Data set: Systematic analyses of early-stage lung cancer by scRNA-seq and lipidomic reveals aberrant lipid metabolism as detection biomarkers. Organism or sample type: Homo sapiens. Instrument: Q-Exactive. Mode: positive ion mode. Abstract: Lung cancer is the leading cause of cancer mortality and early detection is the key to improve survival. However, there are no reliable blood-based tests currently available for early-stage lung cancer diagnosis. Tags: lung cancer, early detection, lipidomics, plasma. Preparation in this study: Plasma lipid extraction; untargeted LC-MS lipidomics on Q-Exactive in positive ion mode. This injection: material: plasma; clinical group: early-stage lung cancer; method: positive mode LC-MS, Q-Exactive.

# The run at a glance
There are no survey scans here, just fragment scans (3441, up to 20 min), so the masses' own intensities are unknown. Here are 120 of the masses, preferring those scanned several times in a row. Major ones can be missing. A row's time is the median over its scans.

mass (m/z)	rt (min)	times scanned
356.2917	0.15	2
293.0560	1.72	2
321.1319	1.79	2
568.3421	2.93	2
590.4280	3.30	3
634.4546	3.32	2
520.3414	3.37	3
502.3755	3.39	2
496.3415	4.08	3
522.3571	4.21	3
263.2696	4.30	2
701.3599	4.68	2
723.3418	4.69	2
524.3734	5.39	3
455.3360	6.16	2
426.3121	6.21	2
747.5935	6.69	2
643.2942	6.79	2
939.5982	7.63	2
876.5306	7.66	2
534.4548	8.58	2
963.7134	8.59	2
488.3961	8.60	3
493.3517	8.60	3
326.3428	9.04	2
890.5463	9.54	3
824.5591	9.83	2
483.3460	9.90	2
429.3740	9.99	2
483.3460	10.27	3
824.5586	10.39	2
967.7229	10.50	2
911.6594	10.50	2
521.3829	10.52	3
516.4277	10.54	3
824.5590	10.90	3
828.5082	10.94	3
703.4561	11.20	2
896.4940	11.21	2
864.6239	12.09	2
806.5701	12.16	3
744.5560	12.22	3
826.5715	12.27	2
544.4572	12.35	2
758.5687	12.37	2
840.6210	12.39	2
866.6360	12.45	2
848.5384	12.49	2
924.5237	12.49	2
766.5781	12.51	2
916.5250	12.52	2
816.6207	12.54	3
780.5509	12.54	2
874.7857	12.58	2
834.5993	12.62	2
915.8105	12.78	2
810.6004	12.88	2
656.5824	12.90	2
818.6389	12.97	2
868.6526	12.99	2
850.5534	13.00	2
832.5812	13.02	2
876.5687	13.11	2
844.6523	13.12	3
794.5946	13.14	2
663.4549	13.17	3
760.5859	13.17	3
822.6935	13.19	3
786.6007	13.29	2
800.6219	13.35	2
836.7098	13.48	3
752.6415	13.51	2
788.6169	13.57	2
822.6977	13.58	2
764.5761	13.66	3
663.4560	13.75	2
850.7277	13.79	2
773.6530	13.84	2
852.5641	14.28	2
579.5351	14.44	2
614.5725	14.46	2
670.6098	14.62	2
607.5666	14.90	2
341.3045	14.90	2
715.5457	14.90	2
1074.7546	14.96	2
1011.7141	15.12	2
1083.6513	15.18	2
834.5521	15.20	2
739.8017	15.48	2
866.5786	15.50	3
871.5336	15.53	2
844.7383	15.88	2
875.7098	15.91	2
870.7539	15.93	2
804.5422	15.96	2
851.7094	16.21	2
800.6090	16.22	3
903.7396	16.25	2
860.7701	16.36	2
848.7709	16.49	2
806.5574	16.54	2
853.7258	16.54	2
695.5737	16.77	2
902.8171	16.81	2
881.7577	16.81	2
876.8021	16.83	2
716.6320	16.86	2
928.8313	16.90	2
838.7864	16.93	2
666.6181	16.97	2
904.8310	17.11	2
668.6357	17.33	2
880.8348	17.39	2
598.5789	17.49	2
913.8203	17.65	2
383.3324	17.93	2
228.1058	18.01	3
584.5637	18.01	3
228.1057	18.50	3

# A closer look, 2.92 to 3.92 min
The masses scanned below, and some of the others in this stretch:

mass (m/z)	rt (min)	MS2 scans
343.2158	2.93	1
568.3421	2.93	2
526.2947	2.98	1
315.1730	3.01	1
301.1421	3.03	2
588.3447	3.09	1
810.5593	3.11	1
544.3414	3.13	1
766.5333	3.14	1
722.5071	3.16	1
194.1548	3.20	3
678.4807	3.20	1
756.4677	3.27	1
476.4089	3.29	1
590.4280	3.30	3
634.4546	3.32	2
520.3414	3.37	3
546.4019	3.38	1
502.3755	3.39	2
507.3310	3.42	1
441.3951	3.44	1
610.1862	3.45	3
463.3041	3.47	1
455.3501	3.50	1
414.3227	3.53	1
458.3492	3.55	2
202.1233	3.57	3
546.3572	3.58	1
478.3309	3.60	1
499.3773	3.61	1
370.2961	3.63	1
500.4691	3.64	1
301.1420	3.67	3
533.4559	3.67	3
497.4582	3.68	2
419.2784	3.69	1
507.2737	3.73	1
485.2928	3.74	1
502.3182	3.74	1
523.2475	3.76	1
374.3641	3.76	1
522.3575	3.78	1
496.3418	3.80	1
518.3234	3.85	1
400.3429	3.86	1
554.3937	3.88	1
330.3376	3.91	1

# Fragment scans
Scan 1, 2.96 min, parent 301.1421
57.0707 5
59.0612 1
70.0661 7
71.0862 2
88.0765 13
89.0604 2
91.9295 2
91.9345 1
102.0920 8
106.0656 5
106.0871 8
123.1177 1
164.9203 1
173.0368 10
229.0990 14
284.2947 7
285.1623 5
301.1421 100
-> Low-mass fragments fit 123.1177 C9H15+, 106.0871 C4H12NO2+, 106.0656 C7H8N+, 89.0604 C4H9O2+, 88.0765 C4H10NO+, 71.0862 C5H11+, 70.0661 C4H8N+, 59.0612 C2H7N2+, 57.0707 C4H9+. Ranked ion formulas (unconfirmed): C14H17N6O2+, score 0.26.

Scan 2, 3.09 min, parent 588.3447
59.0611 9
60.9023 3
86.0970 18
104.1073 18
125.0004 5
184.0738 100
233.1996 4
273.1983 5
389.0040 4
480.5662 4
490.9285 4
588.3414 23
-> Low-mass fragments fit 104.1073 C5H14NO+, 86.0970 C5H12N+, 59.0611 C2H7N2+.

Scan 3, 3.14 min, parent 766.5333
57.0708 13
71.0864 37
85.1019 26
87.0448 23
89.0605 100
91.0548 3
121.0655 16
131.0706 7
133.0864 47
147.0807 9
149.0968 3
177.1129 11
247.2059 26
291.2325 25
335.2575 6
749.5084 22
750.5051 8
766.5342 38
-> Tentatively CCCCCCCCCc1ccc(OCCOCCOCCOCCOCCOCCOCCOCCOCCOCCOCCOCCO)cc1 or a related isomer (C39H72O13, [M+NH4]+).
Peaks: 766.5342 C39H76NO13+ (precursor) | 750.5051 C38H72NO13+ loss of CH4 | 749.5084 C39H73O13+ loss of NH3 | 335.2575 C21H35O3+ | 291.2325 C19H31O2+ | 247.2059 C17H27O+ | 177.1129 C8H17O4+ | 147.0807 C10H11O+ | 133.0864 C6H13O3+ | 131.0706 C6H11O3+ | 121.0655 C8H9O+ | 89.0605 C4H9O2+ | 87.0448 C4H7O2+ | 85.1019 C6H13+ | 71.0864 C5H11+ | 57.0708 C4H9+
Chance of each structure for C39H72O13 [M+NH4]+: CCCCCCCCCc1ccc(OCCOCCOCCOCCOCCOCCOCCOCCOCCOCCOCCOCCO)cc1 (0.33) | CCCCCCC(C)(C)c1ccc(OCCOCCOCCOCCOCCOCCOCCOCCOCCOCCOCCOCCO)cc1 (0.04) | other (0.63)

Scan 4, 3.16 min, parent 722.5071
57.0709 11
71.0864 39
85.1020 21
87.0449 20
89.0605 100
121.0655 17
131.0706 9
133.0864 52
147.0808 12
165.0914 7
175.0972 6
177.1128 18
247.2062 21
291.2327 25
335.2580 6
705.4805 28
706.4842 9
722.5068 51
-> Tentatively CCCCCCCCCc1ccc(OCCOCCOCCOCCOCCOCCOCCOCCOCCOCCOCCO)cc1 or a related isomer (C37H68O12, [M+NH4]+). Likely class: Phenol ethers.
Peaks: 722.5068 C37H72NO12+ (precursor) | 705.4805 C37H69O12+ loss of NH3 | 335.2580 C21H35O3+ | 291.2327 C19H31O2+ | 247.2062 C17H27O+ | 177.1128 C8H17O4+ | 175.0972 C8H15O4+ | 165.0914 C10H13O2+ | 147.0808 C10H11O+ | 133.0864 C6H13O3+ | 131.0706 C6H11O3+ | 121.0655 C8H9O+ | 89.0605 C4H9O2+ | 87.0449 C4H7O2+ | 85.1020 C6H13+ | 71.0864 C5H11+ | 57.0709 C4H9+
Chance of each structure for C37H68O12 [M+NH4]+: CCCCCCCCCc1ccc(OCCOCCOCCOCCOCCOCCOCCOCCOCCOCCOCCO)cc1 (0.37) | CCCCCCC(C)(C)c1ccc(OCCOCCOCCOCCOCCOCCOCCOCCOCCOCCOCCO)cc1 (0.11) | CCC(C)CCC(CC)c1ccc(OCCOCCOCCOCCOCCOCCOCCOCCOCCOCCOCCO)cc1 (0.06) | other (0.46)

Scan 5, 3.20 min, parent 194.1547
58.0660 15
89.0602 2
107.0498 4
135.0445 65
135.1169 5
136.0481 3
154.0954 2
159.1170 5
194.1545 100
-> C12H20NO+; most likely C12H19NO as [M+H]+. No structure assigned.

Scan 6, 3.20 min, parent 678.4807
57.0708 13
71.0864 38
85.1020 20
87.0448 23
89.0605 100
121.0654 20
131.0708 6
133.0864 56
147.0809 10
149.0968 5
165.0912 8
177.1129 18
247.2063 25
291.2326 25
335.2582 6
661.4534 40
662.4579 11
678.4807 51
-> C35H68NO11+; most likely C35H64O11 as [M+NH4]+. No structure assigned. Likely class: Phenol ethers.
Peaks: 678.4807 C35H68NO11+ (precursor) | 661.4534 C35H65O11+ loss of NH3 | 335.2582 C21H35O3+ | 291.2326 C19H31O2+ | 247.2063 C17H27O+ | 177.1129 C8H17O4+ | 165.0912 C10H13O2+ | 149.0968 C10H13O+ | 147.0809 C10H11O+ | 133.0864 C6H13O3+ | 131.0708 C6H11O3+ | 121.0654 C8H9O+ | 89.0605 C4H9O2+ | 87.0448 C4H7O2+ | 85.1020 C6H13+ | 71.0864 C5H11+ | 57.0708 C4H9+
Chance of each structure for C35H64O11 [M+NH4]+: CCCCCCCCCc1ccc(OCCOCCOCCOCCOCCOCCOCCOCCOCCOCCO)cc1 (0.29) | CCCCCCC(C)(C)c1ccc(OCCOCCOCCOCCOCCOCCOCCOCCOCCOCCO)cc1 (0.14) | CC(C)C(C)CC(C)(C)c1ccc(OCCOCCOCCOCCOCCOCCOCCOCCOCCOCCO)cc1 (0.06) | CC(C)CCCCCCc1ccc(OCCOCCOCCOCCOCCOCCOCCOCCOCCOCCO)cc1 (0.03) | other (0.48)

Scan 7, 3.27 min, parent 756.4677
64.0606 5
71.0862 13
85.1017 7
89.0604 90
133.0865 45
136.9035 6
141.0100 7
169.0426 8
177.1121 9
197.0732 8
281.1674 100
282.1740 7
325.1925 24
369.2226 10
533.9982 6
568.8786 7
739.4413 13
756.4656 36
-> Neutral losses: NH3 to 739.4413. Low-mass fragments fit 89.0604 C4H9O2+, 85.1017 C6H13+, 71.0862 C5H11+. Ranked ion formulas (unconfirmed): C36H71NO13P+, score 0.16.

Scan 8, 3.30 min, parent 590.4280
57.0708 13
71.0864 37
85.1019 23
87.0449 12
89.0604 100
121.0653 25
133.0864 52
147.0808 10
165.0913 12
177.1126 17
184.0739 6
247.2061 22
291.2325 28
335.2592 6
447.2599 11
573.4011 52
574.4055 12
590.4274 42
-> Tentatively CCCCCCCCCc1ccc(OCCOCCOCCOCCOCCOCCOCCOCCO)cc1 or a related isomer (C31H56O9, [M+NH4]+).
Peaks: 590.4274 C31H60NO9+ (precursor) | 573.4011 C31H57O9+ loss of NH3 | 447.2599 C22H39O9+ loss of C9H21N | 291.2325 C19H31O2+ | 247.2061 C17H27O+ | 165.0913 C10H13O2+ | 147.0808 C10H11O+ | 121.0653 C8H9O+ | 87.0449 C4H7O2+ | 85.1019 C6H13+ | 71.0864 C5H11+ | 57.0708 C4H9+
Chance of each structure for C31H56O9 [M+NH4]+: CCCCCCCCCc1ccc(OCCOCCOCCOCCOCCOCCOCCOCCO)cc1 (0.30) | CCCCCCC(C)(C)c1ccc(OCCOCCOCCOCCOCCOCCOCCOCCO)cc1 (0.15) | CCC(C)CCC(CC)c1ccc(OCCOCCOCCOCCOCCOCCOCCOCCO)cc1 (0.03) | other (0.52)

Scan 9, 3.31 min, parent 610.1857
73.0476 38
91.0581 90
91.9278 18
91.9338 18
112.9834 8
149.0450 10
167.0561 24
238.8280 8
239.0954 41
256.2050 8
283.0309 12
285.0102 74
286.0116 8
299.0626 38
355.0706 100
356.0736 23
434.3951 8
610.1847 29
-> Reads as siloxane background ion.

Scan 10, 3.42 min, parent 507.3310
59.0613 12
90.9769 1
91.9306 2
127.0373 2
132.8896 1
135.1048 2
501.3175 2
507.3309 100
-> Composition C27H48NaO7+; not identified further. Another ion of the same compound would help confirm this.

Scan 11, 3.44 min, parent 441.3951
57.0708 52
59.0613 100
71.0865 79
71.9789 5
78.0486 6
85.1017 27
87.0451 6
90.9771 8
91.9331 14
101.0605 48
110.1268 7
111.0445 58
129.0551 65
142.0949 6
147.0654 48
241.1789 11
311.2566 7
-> C27H53O4+; most likely C27H52O4 as [M+H]+. No structure assigned. Likely class: Fatty Acyls.
Peaks: 147.0654 C6H11O4+ | 129.0551 C6H9O3+ | 111.0445 C6H7O2+ | 101.0605 C5H9O2+ | 87.0451 C4H7O2+ | 85.1017 C6H13+ | 71.0865 C5H11+ | 57.0708 C4H9+
Chance of each structure for C27H52O4 [M+H]+: CCCCCCCCCCCCCOC(=O)CCCCC(=O)OCCCCCCCC (in silico) (0.14) | other (0.86)

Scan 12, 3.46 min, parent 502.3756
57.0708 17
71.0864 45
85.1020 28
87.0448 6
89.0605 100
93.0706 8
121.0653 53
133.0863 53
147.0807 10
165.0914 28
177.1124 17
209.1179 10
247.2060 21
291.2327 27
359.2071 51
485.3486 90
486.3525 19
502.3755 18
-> C27H52NO7+; most likely C27H48O7 as [M+NH4]+. No structure assigned. Likely class: Benzene and substituted derivatives.
Peaks: 502.3755 C27H52NO7+ (precursor) | 485.3486 C27H49O7+ loss of NH3 | 359.2071 C18H31O7+ loss of C9H21N | 247.2060 C17H27O+ | 209.1179 C12H17O3+ | 165.0914 C10H13O2+ | 147.0807 C10H11O+ | 121.0653 C8H9O+ | 93.0706 C7H9+ | 87.0448 C4H7O2+ | 85.1020 C6H13+ | 71.0864 C5H11+ | 57.0708 C4H9+
Chance of each structure for C27H48O7 [M+NH4]+: CCCCCCC(C)(C)c1ccc(OCCOCCOCCOCCOCCOCCO)cc1 (0.21) | CCCCCCCCCc1ccc(OCCOCCOCCOCCOCCOCCO)cc1 (0.14) | other (0.65)

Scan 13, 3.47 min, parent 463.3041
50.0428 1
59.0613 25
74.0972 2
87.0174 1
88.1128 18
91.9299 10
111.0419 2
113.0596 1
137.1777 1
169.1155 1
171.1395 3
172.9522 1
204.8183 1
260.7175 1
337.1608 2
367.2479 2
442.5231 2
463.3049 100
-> Composition C25H44NaO6+; not identified further. Another ion of the same compound would help confirm this.

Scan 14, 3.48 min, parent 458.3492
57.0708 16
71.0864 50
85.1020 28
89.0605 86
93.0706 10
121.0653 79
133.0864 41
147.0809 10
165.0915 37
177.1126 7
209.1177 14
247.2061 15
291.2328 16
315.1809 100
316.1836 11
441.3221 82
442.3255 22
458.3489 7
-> C25H48NO6+; most likely C25H44O6 as [M+NH4]+. No structure assigned. Likely class: Benzene and substituted derivatives.
Peaks: 458.3489 C25H48NO6+ (precursor) | 441.3221 C25H45O6+ loss of NH3 | 315.1809 C16H27O6+ loss of C9H21N | 247.2061 C17H27O+ | 209.1177 C12H17O3+ | 165.0915 C10H13O2+ | 147.0809 C10H11O+ | 121.0653 C8H9O+ | 93.0706 C7H9+ | 85.1020 C6H13+ | 71.0864 C5H11+ | 57.0708 C4H9+
Chance of each structure for C25H44O6 [M+NH4]+: CCCCCCC(C)(C)c1ccc(OCCOCCOCCOCCOCCO)cc1 (0.28) | CCCCCCCCCc1ccc(OCCOCCOCCOCCOCCO)cc1 (0.14) | other (0.58)

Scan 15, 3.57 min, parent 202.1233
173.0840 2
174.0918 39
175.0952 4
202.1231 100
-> [M+H]+ of C13H15NO; best candidate, uncertain: 6-ethoxy-2,4-dimethylquinoline, CCOc1ccc2nc(C)cc(C)c2c1. Likely class: Quinolines and derivatives.
Peaks: 202.1231 C13H16NO+ (precursor) | 174.0918 C11H12NO+ loss of C2H4
Chance of each structure for C13H15NO [M+H]+: 6-ethoxy-2,4-dimethylquinoline, CCOc1ccc2nc(C)cc(C)c2c1 (0.67) | other (0.33)

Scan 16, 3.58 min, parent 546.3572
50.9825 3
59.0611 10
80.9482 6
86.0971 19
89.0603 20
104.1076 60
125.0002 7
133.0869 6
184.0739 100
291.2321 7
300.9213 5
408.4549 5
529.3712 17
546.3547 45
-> Level 3: LPC 20:3 | C28H52NO7P | [M+H]+.
Peaks: 546.3547 C28H53NO7P+ (precursor) | 291.2321 C19H31O2+ | 184.0739 C5H15NO4P+ | 125.0002 C2H6O4P+ | 104.1076 C5H14NO+ | 86.0971 C5H12N+

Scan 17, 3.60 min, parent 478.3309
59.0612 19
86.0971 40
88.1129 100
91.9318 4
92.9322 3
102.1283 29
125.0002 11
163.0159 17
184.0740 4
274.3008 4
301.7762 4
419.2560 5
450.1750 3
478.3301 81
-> Tentatively the lipid LPC 16:0 (C24H50NO7P, [M+H-H2O]+).
Peaks: 478.3301 C24H49NO6P+ (precursor) | 419.2560 C21H40O6P+ loss of C3H9N | 184.0740 C5H15NO4P+ | 163.0159 C5H8O4P+ | 125.0002 C2H6O4P+ | 102.1283 C6H16N+ | 88.1129 C5H14N+ | 86.0971 C5H12N+

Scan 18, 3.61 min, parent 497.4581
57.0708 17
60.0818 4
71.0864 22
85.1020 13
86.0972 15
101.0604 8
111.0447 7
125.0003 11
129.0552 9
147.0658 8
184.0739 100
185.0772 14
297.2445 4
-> Low-mass fragments fit 86.0972 C5H12N+, 85.1020 C6H13+, 71.0864 C5H11+, 57.0708 C4H9+.

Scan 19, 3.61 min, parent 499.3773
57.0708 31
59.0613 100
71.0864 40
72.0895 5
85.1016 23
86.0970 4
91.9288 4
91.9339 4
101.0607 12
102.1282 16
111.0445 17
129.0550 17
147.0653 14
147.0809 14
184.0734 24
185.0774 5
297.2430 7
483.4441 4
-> Low-mass fragments fit 102.1282 C6H16N+, 85.1016 C6H13+, 71.0864 C5H11+, 59.0613 C2H7N2+, 57.0708 C4H9+. Ranked ion formulas (unconfirmed): C27H51N2O6+, score 0.10.

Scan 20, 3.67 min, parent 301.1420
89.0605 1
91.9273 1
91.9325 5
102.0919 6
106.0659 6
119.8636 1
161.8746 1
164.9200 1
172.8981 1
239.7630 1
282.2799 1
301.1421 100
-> Low-mass fragments fit 106.0659 C7H8N+, 89.0605 C4H9O2+.

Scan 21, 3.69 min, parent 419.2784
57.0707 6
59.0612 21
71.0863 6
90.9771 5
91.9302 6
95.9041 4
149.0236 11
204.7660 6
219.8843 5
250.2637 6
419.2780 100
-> Composition C23H40NaO5+; not identified further. Another ion of the same compound would help confirm this.

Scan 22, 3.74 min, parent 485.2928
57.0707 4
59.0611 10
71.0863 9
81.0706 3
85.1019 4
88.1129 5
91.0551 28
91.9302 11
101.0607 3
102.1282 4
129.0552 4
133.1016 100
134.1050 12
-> [M+H]+ of C29H40O6, probably CCCc1ccc(C2OC(C(O)CO)C3OC(c4ccc(CCC)cc4)OC(CCC)C3O2)cc1. Likely class: Benzene and substituted derivatives.
Peaks: 133.1016 C10H13+ | 91.0551 C7H7+ benzyl/tropylium | 71.0863 C5H11+
Chance of each structure for C29H40O6 [M+H]+: CCCc1ccc(C2OC(C(O)CO)C3OC(c4ccc(CCC)cc4)OC(CCC)C3O2)cc1 (0.75) | other (0.25)

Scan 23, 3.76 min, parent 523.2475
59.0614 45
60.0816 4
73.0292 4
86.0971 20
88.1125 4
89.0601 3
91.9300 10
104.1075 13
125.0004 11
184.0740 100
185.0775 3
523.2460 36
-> Appears at about the same time as scan 22, and together they fit one molecule, C29H40O6, as [M+H]+ there and [M+K]+ here. From this scan alone: Low-mass fragments fit 104.1075 C5H14NO+, 86.0971 C5H12N+, 59.0614 C2H7N2+.

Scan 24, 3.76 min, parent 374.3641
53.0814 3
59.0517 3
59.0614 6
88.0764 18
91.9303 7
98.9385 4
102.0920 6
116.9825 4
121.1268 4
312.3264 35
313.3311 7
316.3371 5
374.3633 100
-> Ion formula probably C22H48NO3+. This scan alone may not settle the call.
Peaks: 374.3633 C22H48NO3+ (precursor) | 312.3264 C20H42NO+ loss of C2H6O2 | 102.0920 C5H12NO+ | 88.0764 C4H10NO+
Chance of each structure: 2-[hexadecyl-[2-(2-hydroxyethoxy)ethyl]amino]ethanol, CCCCCCCCCCCCCCCCN(CCO)CCOCCO as [M+H]+ (0.10) | hexadecyl-tris(2-hydroxyethyl)azanium, CCCCCCCCCCCCCCCC[N+](CCO)(CCO)CCO as [M]+ (0.03) | other (0.87)

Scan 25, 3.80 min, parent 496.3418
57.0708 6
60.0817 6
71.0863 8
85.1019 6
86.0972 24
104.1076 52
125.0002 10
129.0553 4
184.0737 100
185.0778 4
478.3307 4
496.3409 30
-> Level 3: LPC 16:0 | C24H50NO7P | [M+H]+.
Peaks: 496.3409 C24H51NO7P+ (precursor) | 478.3307 C24H49NO6P+ loss of H2O | 184.0737 C5H15NO4P+ | 125.0002 C2H6O4P+ | 104.1076 C5H14NO+ | 86.0972 C5H12N+ | 85.1019 C6H13+ | 71.0863 C5H11+ | 60.0817 C3H10N+ | 57.0708 C4H9+

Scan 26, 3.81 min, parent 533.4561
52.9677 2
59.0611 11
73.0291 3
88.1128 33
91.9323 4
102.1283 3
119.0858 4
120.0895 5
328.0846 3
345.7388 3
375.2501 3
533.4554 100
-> Composition C32H62NaO4+; not identified further. Another ion of the same compound would help confirm this.

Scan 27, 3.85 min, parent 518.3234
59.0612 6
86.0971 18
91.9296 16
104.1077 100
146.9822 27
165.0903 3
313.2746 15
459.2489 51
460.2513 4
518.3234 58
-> Appears at about the same time as scan 25, and together they fit one molecule, C24H50NO7P, as [M+H]+ there and [M+Na]+ here. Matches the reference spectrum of LPC 16:0: C24H50NO7P, ion [M+Na]+. (lysophosphatidylcholine).
Peaks: 518.3234 C24H50NNaO7P+ (precursor) | 459.2489 C21H41NaO7P+ loss of C3H9N | 313.2746 C19H37O3+ | 146.9822 C2H5NaO4P+ | 104.1077 C5H14NO+ | 86.0971 C5H12N+

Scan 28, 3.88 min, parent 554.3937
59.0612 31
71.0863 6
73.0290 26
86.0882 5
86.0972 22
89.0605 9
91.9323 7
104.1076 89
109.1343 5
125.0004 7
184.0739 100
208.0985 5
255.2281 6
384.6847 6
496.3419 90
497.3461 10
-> Ion formula probably C26H57N3O7P+.
Peaks: 496.3419 C24H51NO7P+ loss of C2H6N2 | 208.0985 C11H14NO3+ | 125.0004 C2H6O4P+ | 104.1076 C5H14NO+ | 86.0972 C5H12N+ | 73.0290 C3H5O2+ | 71.0863 C5H11+ | 59.0612 C2H7N2+

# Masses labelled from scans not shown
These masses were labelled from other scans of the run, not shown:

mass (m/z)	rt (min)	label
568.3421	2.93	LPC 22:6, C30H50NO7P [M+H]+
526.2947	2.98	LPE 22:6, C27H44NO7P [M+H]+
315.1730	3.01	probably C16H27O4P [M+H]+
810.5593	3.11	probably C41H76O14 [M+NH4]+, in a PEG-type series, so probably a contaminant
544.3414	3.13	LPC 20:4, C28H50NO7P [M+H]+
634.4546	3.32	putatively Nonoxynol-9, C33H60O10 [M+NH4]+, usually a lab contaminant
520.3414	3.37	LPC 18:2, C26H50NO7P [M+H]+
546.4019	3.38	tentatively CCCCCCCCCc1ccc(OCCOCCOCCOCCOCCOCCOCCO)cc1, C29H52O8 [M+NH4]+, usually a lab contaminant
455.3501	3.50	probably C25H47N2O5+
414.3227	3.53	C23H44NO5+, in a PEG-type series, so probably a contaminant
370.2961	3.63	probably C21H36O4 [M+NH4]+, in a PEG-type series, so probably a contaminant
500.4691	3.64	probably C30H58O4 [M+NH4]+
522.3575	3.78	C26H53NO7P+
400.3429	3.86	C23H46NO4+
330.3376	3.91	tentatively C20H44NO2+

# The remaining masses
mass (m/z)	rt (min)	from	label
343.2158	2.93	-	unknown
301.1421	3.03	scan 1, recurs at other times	unknown (perhaps background, or a peak's tail)
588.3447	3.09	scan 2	unknown
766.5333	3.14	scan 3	tentatively CCCCCCCCCc1ccc(OCCOCCOCCOCCOCCOCCOCCOCCOCCOCCOCCOCCO)cc1 or an isomer, C39H72O13 [M+NH4]+, usually a lab contaminant
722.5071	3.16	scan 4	tentatively CCCCCCCCCc1ccc(OCCOCCOCCOCCOCCOCCOCCOCCOCCOCCOCCO)cc1 or an isomer, C37H68O12 [M+NH4]+, usually a lab contaminant
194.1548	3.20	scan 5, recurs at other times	probably C12H19NO [M+H]+ (perhaps background, or a peak's tail)
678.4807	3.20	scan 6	probably C35H64O11 [M+NH4]+, in a PEG-type series, so probably a contaminant
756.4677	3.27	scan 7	unknown
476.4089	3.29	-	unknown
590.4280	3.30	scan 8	tentatively CCCCCCCCCc1ccc(OCCOCCOCCOCCOCCOCCOCCOCCO)cc1 or an isomer, C31H56O9 [M+NH4]+, usually a lab contaminant
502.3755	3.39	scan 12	probably C27H48O7 [M+NH4]+, in a PEG-type series, so probably a contaminant
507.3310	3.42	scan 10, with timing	probably [M+Na]+ of the molecule that gives 502.3755 (C27H48O7), in a PEG-type series, so probably a contaminant
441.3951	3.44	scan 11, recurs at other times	probably C27H52O4 [M+H]+ (perhaps background, or a peak's tail)
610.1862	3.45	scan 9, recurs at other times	probably a siloxane background ion (perhaps background, or a peak's tail)
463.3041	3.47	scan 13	probably C25H44NaO6+
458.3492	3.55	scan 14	probably C25H44O6 [M+NH4]+, in a PEG-type series, so probably a contaminant
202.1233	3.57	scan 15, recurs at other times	tentatively 6-ethoxy-2,4-dimethylquinoline, C13H15NO [M+H]+ (perhaps background, or a peak's tail)
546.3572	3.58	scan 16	LPC 20:3, C28H52NO7P [M+H]+
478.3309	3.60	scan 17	tentatively LPC 16:0, C24H50NO7P [M+H-H2O]+
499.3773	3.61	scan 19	unknown
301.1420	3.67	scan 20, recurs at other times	unknown (perhaps background, or a peak's tail)
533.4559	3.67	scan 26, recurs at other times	probably C32H62NaO4+ (perhaps background, or a peak's tail)
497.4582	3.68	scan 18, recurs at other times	unknown (perhaps background, or a peak's tail)
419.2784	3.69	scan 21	probably C23H40NaO5+
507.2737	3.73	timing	probably [M+Na]+ of the molecule that gives 485.2928 (C29H40O6)
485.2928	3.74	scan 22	likely CCCc1ccc(C2OC(C(O)CO)C3OC(c4ccc(CCC)cc4)OC(CCC)C3O2)cc1, C29H40O6 [M+H]+
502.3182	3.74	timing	probably [M+NH4]+ of the molecule that gives 485.2928 (C29H40O6)
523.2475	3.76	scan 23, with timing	probably [M+K]+ of the molecule that gives 485.2928 (C29H40O6)
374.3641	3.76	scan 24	tentatively C22H48NO3+
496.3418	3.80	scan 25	LPC 16:0, C24H50NO7P [M+H]+
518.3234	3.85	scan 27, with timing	probably [M+Na]+ of the molecule that gives 496.3418 (LPC 16:0)
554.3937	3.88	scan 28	tentatively C26H57N3O7P+

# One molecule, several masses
- At 3.39 min, 2 masses probably come from one molecule, C27H48O7, in a PEG-type series, so probably a contaminant: 502.3755 [M+NH4]+ and 507.3310 [M+Na]+.
- At 3.74 min, 4 masses probably come from one molecule, likely CCCc1ccc(C2OC(C(O)CO)C3OC(c4ccc(CCC)cc4)OC(CCC)C3O2)cc1 (C29H40O6): 485.2928 [M+H]+, 507.2737 [M+Na]+, 502.3182 [M+NH4]+ and 523.2475 [M+K]+.
- At 3.80 min, 2 masses probably come from one molecule, LPC 16:0 (C24H50NO7P): 496.3418 [M+H]+ and 518.3234 [M+Na]+.